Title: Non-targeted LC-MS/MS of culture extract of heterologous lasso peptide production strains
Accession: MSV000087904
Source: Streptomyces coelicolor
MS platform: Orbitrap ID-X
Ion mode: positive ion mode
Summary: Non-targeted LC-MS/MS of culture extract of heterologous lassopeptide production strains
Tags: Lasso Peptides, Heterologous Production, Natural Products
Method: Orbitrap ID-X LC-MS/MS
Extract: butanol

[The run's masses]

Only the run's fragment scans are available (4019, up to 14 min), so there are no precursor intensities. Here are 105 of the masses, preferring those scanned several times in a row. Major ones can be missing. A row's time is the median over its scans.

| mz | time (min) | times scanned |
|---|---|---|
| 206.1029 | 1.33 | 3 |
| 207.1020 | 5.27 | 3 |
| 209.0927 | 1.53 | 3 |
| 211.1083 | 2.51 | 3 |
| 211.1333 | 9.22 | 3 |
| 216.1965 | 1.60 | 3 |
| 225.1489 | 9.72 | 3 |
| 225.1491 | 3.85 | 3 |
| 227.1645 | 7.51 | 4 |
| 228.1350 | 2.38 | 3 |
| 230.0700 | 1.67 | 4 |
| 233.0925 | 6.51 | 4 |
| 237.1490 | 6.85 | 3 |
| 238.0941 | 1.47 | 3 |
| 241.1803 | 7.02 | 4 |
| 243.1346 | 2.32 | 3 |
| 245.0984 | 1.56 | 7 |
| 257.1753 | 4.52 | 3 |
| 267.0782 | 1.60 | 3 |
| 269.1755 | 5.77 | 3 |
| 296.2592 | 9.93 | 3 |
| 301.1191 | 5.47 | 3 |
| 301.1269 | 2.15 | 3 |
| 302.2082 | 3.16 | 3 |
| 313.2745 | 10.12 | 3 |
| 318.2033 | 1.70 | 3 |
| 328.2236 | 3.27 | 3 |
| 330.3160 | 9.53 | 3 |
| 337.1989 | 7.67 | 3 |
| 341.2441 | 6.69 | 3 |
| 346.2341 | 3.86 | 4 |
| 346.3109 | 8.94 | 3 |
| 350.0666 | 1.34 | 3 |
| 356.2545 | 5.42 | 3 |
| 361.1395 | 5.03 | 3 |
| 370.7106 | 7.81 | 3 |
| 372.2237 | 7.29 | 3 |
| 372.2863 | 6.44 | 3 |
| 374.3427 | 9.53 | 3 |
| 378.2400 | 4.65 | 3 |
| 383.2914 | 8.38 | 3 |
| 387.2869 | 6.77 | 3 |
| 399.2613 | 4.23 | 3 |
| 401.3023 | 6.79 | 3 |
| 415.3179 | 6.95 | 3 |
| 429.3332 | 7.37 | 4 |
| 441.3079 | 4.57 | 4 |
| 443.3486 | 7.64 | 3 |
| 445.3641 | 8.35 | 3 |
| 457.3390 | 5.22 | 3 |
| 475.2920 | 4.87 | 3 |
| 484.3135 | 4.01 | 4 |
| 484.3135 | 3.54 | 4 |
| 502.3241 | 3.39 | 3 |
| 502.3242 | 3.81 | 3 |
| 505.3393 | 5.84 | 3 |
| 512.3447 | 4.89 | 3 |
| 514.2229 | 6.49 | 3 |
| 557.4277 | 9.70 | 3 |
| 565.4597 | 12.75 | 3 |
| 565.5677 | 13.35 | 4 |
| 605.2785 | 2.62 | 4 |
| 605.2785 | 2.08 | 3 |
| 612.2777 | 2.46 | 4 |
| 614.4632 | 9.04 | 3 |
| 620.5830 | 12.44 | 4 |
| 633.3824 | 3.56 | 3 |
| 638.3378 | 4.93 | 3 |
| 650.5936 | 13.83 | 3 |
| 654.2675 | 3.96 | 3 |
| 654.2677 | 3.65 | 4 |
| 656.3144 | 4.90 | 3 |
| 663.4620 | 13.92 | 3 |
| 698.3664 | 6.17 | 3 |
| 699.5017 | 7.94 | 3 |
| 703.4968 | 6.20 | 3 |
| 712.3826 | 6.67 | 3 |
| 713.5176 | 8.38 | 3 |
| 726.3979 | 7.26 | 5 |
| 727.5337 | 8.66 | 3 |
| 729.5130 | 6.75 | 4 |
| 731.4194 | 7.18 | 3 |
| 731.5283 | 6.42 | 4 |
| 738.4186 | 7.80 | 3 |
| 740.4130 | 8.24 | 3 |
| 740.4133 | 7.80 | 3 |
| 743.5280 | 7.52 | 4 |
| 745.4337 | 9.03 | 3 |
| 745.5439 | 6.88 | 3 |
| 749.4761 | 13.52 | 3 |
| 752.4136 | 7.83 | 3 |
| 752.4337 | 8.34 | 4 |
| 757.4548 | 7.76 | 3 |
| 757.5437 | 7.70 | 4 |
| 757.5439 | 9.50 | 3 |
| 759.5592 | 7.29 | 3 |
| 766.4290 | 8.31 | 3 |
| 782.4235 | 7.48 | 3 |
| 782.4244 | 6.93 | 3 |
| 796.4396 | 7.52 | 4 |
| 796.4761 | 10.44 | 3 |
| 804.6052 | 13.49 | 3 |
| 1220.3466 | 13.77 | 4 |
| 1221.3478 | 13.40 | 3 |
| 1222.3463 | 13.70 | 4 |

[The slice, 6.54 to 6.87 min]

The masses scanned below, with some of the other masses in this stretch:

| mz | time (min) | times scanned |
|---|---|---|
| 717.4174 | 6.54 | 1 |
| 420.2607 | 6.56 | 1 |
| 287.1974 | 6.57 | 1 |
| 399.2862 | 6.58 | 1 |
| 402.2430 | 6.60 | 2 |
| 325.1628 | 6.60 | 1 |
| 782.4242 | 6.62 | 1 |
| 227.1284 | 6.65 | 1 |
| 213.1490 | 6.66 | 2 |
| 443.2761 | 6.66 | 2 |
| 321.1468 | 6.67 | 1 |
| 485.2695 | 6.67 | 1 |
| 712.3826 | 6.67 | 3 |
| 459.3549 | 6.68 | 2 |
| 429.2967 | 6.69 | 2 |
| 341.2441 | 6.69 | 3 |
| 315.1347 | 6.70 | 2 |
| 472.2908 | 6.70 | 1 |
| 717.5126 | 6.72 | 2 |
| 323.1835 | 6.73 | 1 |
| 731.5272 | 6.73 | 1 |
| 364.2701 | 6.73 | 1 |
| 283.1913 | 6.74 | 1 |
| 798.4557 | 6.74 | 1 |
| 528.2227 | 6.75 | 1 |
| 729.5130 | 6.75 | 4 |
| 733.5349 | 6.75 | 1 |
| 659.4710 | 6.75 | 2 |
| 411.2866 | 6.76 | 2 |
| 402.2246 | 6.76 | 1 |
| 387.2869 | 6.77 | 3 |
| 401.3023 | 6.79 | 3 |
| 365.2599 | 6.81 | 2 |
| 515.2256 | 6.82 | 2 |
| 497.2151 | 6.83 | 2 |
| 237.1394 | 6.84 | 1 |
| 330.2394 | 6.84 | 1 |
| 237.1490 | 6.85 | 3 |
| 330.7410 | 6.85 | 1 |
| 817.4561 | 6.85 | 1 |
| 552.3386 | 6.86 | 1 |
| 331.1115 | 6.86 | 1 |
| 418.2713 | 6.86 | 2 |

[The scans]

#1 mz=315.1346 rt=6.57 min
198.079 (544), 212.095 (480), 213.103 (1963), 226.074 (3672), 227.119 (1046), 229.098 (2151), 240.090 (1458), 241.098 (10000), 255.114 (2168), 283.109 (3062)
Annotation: C17H19N2O4+; most likely C17H18N2O4 as [M+H]+. No structure assigned.
Peak assignments:
- 255.114 C15H15N2O2+
- 241.098 C14H13N2O2+
- 240.090 C14H12N2O2+•
- 229.098 C13H13N2O2+
- 227.119 C14H15N2O+
- 226.074 C13H10N2O2+•
- 213.103 C13H13N2O+

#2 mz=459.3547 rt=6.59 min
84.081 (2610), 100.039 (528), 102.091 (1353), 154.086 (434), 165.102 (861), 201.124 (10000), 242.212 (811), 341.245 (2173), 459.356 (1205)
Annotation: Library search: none. Ranked ion formulas (unconfirmed): C23H47N4O5+ 0.65. If right, neutral C23H46N4O5, [M+H]+. Assuming C23H47N4O5+: fragments: 341.245 C18H33N2O4+, 242.212 C14H28NO2+, 201.124 C9H17N2O3+, 165.102 C9H13N2O+, 154.086 C8H12NO2+, 102.091 C5H12NO+, 100.039 C4H6NO2+, 84.081 C5H10N+.

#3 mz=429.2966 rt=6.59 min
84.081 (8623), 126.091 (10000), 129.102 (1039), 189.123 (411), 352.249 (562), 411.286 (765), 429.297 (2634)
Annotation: C22H41N2O6+; most likely C22H40N2O6 as [M+H]+. No structure assigned.
Peak assignments:
- 429.297 precursor
- 411.286 C22H39N2O5+
- 352.249 C20H34NO4+
- 189.123 C8H17N2O3+
- 129.102 C6H13N2O+
- 126.091 C7H12NO+
- 84.081 C5H10N+

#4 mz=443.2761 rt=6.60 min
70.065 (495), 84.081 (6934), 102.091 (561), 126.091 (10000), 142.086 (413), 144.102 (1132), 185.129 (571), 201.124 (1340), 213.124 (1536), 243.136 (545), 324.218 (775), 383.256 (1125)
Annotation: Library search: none. Ranked ion formulas (unconfirmed): C22H39N2O7+ 0.74. If right, neutral C22H38N2O7, [M+H]+. Assuming C22H39N2O7+: assigned product ions: 324.218 C18H30NO4+, 213.124 C10H17N2O3+, 201.124 C9H17N2O3+, 185.129 C9H17N2O2+, 144.102 C7H14NO2+, 142.086 C7H12NO2+, 126.091 C7H12NO+, 102.091 C5H12NO+, 84.081 C5H10N+, 70.065 C4H8N+.

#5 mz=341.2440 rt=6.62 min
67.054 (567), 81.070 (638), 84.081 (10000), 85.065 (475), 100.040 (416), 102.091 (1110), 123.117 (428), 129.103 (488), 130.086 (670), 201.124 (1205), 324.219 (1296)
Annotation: Ion formula C18H33N2O4+; adduct and structure open.
Peak assignments:
- 201.124 C9H17N2O3+
- 130.086 C6H12NO2+
- 129.103 C6H13N2O+
- 123.117 C9H15+
- 102.091 C5H12NO+
- 100.040 C4H6NO2+
- 85.065 C5H9O+
- 84.081 C5H10N+
- 81.070 C6H9+
- 67.054 C5H7+

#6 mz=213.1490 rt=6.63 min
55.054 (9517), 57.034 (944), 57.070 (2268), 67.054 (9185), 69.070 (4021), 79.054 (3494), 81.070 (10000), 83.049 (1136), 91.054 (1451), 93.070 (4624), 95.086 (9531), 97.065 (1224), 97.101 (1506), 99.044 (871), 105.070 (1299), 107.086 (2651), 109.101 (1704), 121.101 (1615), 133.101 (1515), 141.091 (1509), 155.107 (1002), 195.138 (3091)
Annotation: Ion formula C12H21O3+; adduct and structure open.
Peak assignments:
- 195.138 C12H19O2+
- 155.107 C9H15O2+
- 141.091 C8H13O2+
- 133.101 C10H13+
- 121.101 C9H13+
- 109.101 C8H13+
- 107.086 C8H11+
- 105.070 C8H9+
- 99.044 C5H7O2+
- 97.101 C7H13+
- 97.065 C6H9O+
- 95.086 C7H11+
- 93.070 C7H9+
- 91.054 C7H7+
- 83.049 C5H7O+
- 81.070 C6H9+
- 79.054 C6H7+
- 69.070 C5H9+
- 67.054 C5H7+
- 57.070 C4H9+
- 57.034 C3H5O+
- 55.054 C4H7+

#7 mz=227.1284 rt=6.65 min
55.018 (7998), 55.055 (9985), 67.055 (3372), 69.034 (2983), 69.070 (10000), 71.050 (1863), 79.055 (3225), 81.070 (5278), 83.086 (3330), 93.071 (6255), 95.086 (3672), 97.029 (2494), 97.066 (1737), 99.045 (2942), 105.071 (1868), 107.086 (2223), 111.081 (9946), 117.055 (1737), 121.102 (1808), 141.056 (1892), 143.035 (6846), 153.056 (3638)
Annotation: C12H19O4+; most likely C12H18O4 as [M+H]+. No structure assigned.
Peak assignments:
- 121.102 C9H13+
- 117.055 C5H9O3+
- 111.081 C7H11O+
- 107.086 C8H11+
- 105.071 C8H9+
- 99.045 C5H7O2+
- 97.066 C6H9O+
- 97.029 C5H5O2+
- 95.086 C7H11+
- 93.071 C7H9+
- 83.086 C6H11+
- 81.070 C6H9+
- 79.055 C6H7+
- 71.050 C4H7O+
- 69.070 C5H9+
- 69.034 C4H5O+
- 67.055 C5H7+
- 55.055 C4H7+
- 55.018 C3H3O+

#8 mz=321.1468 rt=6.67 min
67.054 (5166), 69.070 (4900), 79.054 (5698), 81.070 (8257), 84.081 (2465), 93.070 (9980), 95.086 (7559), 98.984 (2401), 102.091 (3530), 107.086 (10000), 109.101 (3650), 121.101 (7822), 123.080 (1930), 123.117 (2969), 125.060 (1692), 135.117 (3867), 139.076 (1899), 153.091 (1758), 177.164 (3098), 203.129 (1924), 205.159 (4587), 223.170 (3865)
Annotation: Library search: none. No formula scored well. Mass differences fit H3PO4 to 223.170. Low-mass fragments fit 153.091 C9H13O2+, 139.076 C8H11O2+, 135.117 C10H15+, 125.060 C7H9O2+, 123.117 C9H15+, 123.080 C8H11O+, 121.101 C9H13+, 109.101 C8H13+, 107.086 C8H11+, 102.091 C5H12NO+, 95.086 C7H11+, 93.070 C7H9+, 84.081 C5H10N+, 81.070 C6H9+, 79.054 C6H7+, 69.070 C5H9+, 67.054 C5H7+. Often a marker: 84.081 (lysine or pipecolate immonium); isomers are possible.

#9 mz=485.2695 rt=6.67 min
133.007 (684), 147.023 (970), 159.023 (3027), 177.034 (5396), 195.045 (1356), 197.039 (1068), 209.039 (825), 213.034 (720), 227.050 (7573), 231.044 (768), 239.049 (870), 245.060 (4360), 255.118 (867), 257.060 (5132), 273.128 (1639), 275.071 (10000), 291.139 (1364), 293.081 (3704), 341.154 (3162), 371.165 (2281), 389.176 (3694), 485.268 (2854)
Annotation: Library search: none. Ranked ion formulas (unconfirmed): C32H37O4+ 0.78. Assuming C32H37O4+: fragment formulas: 389.176 C25H25O4+, 371.165 C25H23O3+, 341.154 C24H21O2+, 293.081 C18H13O4+, 291.139 C20H19O2+, 275.071 C18H11O3+, 273.128 C20H17O+, 255.118 C20H15+, 245.060 C17H9O2+, 195.045 C13H7O2+.

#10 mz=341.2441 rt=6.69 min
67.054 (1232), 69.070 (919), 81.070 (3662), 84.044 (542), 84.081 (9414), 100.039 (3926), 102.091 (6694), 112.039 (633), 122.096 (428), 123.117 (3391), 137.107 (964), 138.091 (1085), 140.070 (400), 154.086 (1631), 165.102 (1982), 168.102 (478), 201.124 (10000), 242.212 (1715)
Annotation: Ion formula C18H33N2O4+; adduct and structure open.
Peak assignments:
- 242.212 C14H28NO2+
- 201.124 C9H17N2O3+
- 168.102 C9H14NO2+
- 165.102 C9H13N2O+
- 154.086 C8H12NO2+
- 140.070 C7H10NO2+
- 138.091 C8H12NO+
- 137.107 C8H13N2+
- 123.117 C9H15+
- 122.096 C8H12N+
- 112.039 C5H6NO2+
- 102.091 C5H12NO+
- 100.039 C4H6NO2+
- 84.081 C5H10N+
- 84.044 C4H6NO+
- 81.070 C6H9+
- 69.070 C5H9+
- 67.054 C5H7+

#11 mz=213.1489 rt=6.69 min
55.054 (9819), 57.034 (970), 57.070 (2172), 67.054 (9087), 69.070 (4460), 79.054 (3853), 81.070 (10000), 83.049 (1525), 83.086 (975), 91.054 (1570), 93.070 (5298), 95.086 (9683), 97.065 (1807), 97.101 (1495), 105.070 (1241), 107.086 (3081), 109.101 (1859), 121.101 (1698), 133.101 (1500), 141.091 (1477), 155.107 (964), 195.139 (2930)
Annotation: Ion formula C12H21O3+; adduct and structure open.
Peak assignments:
- 195.139 C12H19O2+
- 155.107 C9H15O2+
- 141.091 C8H13O2+
- 133.101 C10H13+
- 121.101 C9H13+
- 109.101 C8H13+
- 107.086 C8H11+
- 105.070 C8H9+
- 97.101 C7H13+
- 97.065 C6H9O+
- 95.086 C7H11+
- 93.070 C7H9+
- 91.054 C7H7+
- 83.086 C6H11+
- 83.049 C5H7O+
- 81.070 C6H9+
- 79.054 C6H7+
- 69.070 C5H9+
- 67.054 C5H7+
- 57.070 C4H9+
- 57.034 C3H5O+
- 55.054 C4H7+

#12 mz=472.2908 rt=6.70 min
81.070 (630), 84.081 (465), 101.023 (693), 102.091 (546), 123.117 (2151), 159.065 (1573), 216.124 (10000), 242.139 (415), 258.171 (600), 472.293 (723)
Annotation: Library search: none. Ranked ion formulas (unconfirmed): C24H42NO8+ 0.84. Assuming C24H42NO8+: assigned product ions: 258.171 C13H24NO4+, 242.139 C12H20NO4+, 216.124 C10H18NO4+, 159.065 C7H11O4+, 123.117 C9H15+, 101.023 C4H5O3+, 81.070 C6H9+.

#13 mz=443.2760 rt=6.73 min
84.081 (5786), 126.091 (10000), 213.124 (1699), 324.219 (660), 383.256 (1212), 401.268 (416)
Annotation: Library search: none. Ranked ion formulas (unconfirmed): C22H39N2O7+ 0.73. If right, neutral C22H38N2O7, [M+H]+. Assuming C22H39N2O7+: fragments: 383.256 C20H35N2O5+, 324.219 C18H30NO4+, 213.124 C10H17N2O3+, 126.091 C7H12NO+, 84.081 C5H10N+.

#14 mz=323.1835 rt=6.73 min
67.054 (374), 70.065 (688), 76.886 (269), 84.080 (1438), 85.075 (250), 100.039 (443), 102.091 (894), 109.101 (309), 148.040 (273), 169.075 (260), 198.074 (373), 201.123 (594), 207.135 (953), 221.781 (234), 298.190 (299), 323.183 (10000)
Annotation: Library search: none. No formula scored well. Low-mass fragments fit 109.101 C8H13+, 100.039 C4H6NO2+, 84.080 C5H10N+, 70.065 C4H8N+, 67.054 C5H7+. Often a marker: 84.080 (lysine or pipecolate immonium), 70.065 (proline immonium); isomers are possible.

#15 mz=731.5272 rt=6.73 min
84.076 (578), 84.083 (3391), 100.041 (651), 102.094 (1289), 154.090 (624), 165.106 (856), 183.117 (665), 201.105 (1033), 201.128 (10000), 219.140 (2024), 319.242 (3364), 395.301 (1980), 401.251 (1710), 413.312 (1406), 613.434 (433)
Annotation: Best ion formula, uncertain: C36H71N6O9+.
Peak assignments:
- 613.434 C35H57N4O5+
- 413.312 C21H41N4O4+
- 319.242 C24H31+
- 201.128 C14H17O+
- 183.117 C14H15+

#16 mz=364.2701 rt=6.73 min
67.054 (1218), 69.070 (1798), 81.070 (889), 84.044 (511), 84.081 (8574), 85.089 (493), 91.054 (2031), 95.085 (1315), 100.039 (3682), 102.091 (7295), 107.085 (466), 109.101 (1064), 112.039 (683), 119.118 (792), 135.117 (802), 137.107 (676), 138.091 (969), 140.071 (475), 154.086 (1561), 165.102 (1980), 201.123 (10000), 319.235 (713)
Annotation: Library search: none. No formula scored well. Low-mass fragments fit 165.102 C9H13N2O+, 154.086 C8H12NO2+, 137.107 C8H13N2+, 135.117 C10H15+, 119.118 C5H15N2O+, 112.039 C5H6NO2+, 109.101 C8H13+, 100.039 C4H6NO2+, 95.085 C7H11+, 91.054 C7H7+, 84.081 C5H10N+, 84.044 C4H6NO+, 81.070 C6H9+, 69.070 C5H9+, 67.054 C5H7+. Often a marker: 91.054 (benzyl or tropylium), 84.081 (lysine or pipecolate immonium); isomers are possible.

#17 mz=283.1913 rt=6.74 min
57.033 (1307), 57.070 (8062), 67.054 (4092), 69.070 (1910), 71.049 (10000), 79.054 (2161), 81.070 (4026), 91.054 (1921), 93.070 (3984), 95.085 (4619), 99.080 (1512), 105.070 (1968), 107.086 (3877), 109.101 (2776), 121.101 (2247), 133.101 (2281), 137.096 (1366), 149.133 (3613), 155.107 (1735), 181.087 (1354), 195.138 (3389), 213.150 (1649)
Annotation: Best ion formula, uncertain: C16H27O4+.
Peak assignments:
- 195.138 C12H19O2+
- 181.087 C10H13O3+
- 155.107 C9H15O2+
- 149.133 C11H17+
- 137.096 C9H13O+
- 133.101 C10H13+
- 121.101 C9H13+
- 109.101 C8H13+
- 107.086 C8H11+
- 105.070 C8H9+
- 99.080 C6H11O+
- 95.085 C7H11+
- 93.070 C7H9+
- 91.054 C7H7+
- 81.070 C6H9+
- 79.054 C6H7+
- 71.049 C4H7O+
- 69.070 C5H9+
- 67.054 C5H7+
- 57.070 C4H9+
- 57.033 C3H5O+

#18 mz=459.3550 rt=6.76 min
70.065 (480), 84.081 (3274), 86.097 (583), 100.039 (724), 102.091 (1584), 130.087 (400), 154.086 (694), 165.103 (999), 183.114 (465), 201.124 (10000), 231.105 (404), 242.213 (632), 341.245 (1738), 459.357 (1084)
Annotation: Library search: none. Ranked ion formulas (unconfirmed): C23H47N4O5+ 0.38. Low-mass fragments fit 154.086 C8H12NO2+, 102.091 C5H12NO+, 100.039 C4H6NO2+, 86.097 C5H12N+, 84.081 C5H10N+. Often a marker: 84.081 (lysine or pipecolate immonium); isomers are possible.

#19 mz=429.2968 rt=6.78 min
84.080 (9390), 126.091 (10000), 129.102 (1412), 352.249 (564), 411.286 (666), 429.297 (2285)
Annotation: C22H41N2O6+; most likely C22H40N2O6 as [M+H]+. No structure assigned.
Peak assignments:
- 429.297 precursor
- 411.286 C22H39N2O5+
- 352.249 C20H34NO4+
- 129.102 C6H13N2O+
- 126.091 C7H12NO+
- 84.080 C5H10N+

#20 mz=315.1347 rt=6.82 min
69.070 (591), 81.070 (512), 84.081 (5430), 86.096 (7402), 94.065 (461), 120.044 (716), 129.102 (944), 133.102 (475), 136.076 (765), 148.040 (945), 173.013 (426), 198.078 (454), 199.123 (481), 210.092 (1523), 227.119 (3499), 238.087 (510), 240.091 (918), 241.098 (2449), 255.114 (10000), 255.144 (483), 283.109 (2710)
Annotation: C17H19N2O4+; most likely C17H18N2O4 as [M+H]+. No structure assigned.
Chance of each structure for C17H18N2O4 [M+H]+:
- DMCM, CCc1c(C(=O)OC)ncc2[nH]c3cc(OC)c(OC)cc3c12 0.34
- other 0.66
Peak assignments:
- 283.109 C16H15N2O3+
- 255.114 C15H15N2O2+
- 241.098 C14H13N2O2+
- 238.087 C15H12NO2+
- 210.092 C14H12NO+
- 199.123 C13H15N2+
- 148.040 C8H6NO2+
- 136.076 C8H10NO+
- 133.102 C10H13+
- 129.102 C6H13N2O+
- 120.044 C7H6NO+
- 94.065 C6H8N+
- 86.096 C5H12N+
- 84.081 C5H10N+
- 81.070 C6H9+
- 69.070 C5H9+

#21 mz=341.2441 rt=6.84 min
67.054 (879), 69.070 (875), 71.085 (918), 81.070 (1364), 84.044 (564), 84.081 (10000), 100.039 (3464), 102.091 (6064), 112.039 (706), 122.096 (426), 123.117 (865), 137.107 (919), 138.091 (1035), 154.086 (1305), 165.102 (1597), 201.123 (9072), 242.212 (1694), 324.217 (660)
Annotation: Ion formula C18H33N2O4+; adduct and structure open.
Peak assignments:
- 324.217 C18H30NO4+
- 242.212 C14H28NO2+
- 201.123 C9H17N2O3+
- 165.102 C9H13N2O+
- 154.086 C8H12NO2+
- 138.091 C8H12NO+
- 137.107 C8H13N2+
- 123.117 C9H15+
- 122.096 C8H12N+
- 112.039 C5H6NO2+
- 102.091 C5H12NO+
- 100.039 C4H6NO2+
- 84.081 C5H10N+
- 84.044 C4H6NO+
- 81.070 C6H9+
- 71.085 C5H11+
- 69.070 C5H9+
- 67.054 C5H7+

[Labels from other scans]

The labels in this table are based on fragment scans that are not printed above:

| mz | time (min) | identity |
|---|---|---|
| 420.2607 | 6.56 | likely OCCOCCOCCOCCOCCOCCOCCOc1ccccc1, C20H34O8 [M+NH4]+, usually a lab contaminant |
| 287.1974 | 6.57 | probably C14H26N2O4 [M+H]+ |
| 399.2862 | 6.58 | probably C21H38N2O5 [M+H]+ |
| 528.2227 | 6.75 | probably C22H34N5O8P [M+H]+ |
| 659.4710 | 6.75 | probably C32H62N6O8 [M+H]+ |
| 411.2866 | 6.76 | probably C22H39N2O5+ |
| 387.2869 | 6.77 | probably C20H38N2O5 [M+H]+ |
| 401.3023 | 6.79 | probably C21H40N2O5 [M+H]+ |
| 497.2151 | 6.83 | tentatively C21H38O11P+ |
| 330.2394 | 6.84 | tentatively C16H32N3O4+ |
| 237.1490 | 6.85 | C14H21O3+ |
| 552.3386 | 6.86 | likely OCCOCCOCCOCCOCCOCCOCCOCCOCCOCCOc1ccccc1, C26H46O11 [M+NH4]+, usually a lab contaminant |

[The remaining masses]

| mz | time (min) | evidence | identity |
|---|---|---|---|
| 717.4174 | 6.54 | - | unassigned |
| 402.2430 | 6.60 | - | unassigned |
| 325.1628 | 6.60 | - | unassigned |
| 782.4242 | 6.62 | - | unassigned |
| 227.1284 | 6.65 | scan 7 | probably C12H18O4 [M+H]+ |
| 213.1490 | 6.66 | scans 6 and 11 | C12H21O3+ |
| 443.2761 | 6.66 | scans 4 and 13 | unassigned |
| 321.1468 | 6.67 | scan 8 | unassigned |
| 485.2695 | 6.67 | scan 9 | unassigned |
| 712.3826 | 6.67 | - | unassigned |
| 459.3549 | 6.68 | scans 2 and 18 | unassigned |
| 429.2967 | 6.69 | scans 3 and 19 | probably C22H40N2O6 [M+H]+ |
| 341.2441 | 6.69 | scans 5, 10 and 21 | C18H33N2O4+ |
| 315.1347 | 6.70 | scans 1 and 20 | probably C17H18N2O4 [M+H]+ |
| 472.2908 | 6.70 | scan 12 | unassigned |
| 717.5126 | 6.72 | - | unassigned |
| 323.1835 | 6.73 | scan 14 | unassigned |
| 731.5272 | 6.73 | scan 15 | tentatively C36H71N6O9+ |
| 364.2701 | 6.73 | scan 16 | unassigned |
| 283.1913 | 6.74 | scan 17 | tentatively C16H27O4+ |
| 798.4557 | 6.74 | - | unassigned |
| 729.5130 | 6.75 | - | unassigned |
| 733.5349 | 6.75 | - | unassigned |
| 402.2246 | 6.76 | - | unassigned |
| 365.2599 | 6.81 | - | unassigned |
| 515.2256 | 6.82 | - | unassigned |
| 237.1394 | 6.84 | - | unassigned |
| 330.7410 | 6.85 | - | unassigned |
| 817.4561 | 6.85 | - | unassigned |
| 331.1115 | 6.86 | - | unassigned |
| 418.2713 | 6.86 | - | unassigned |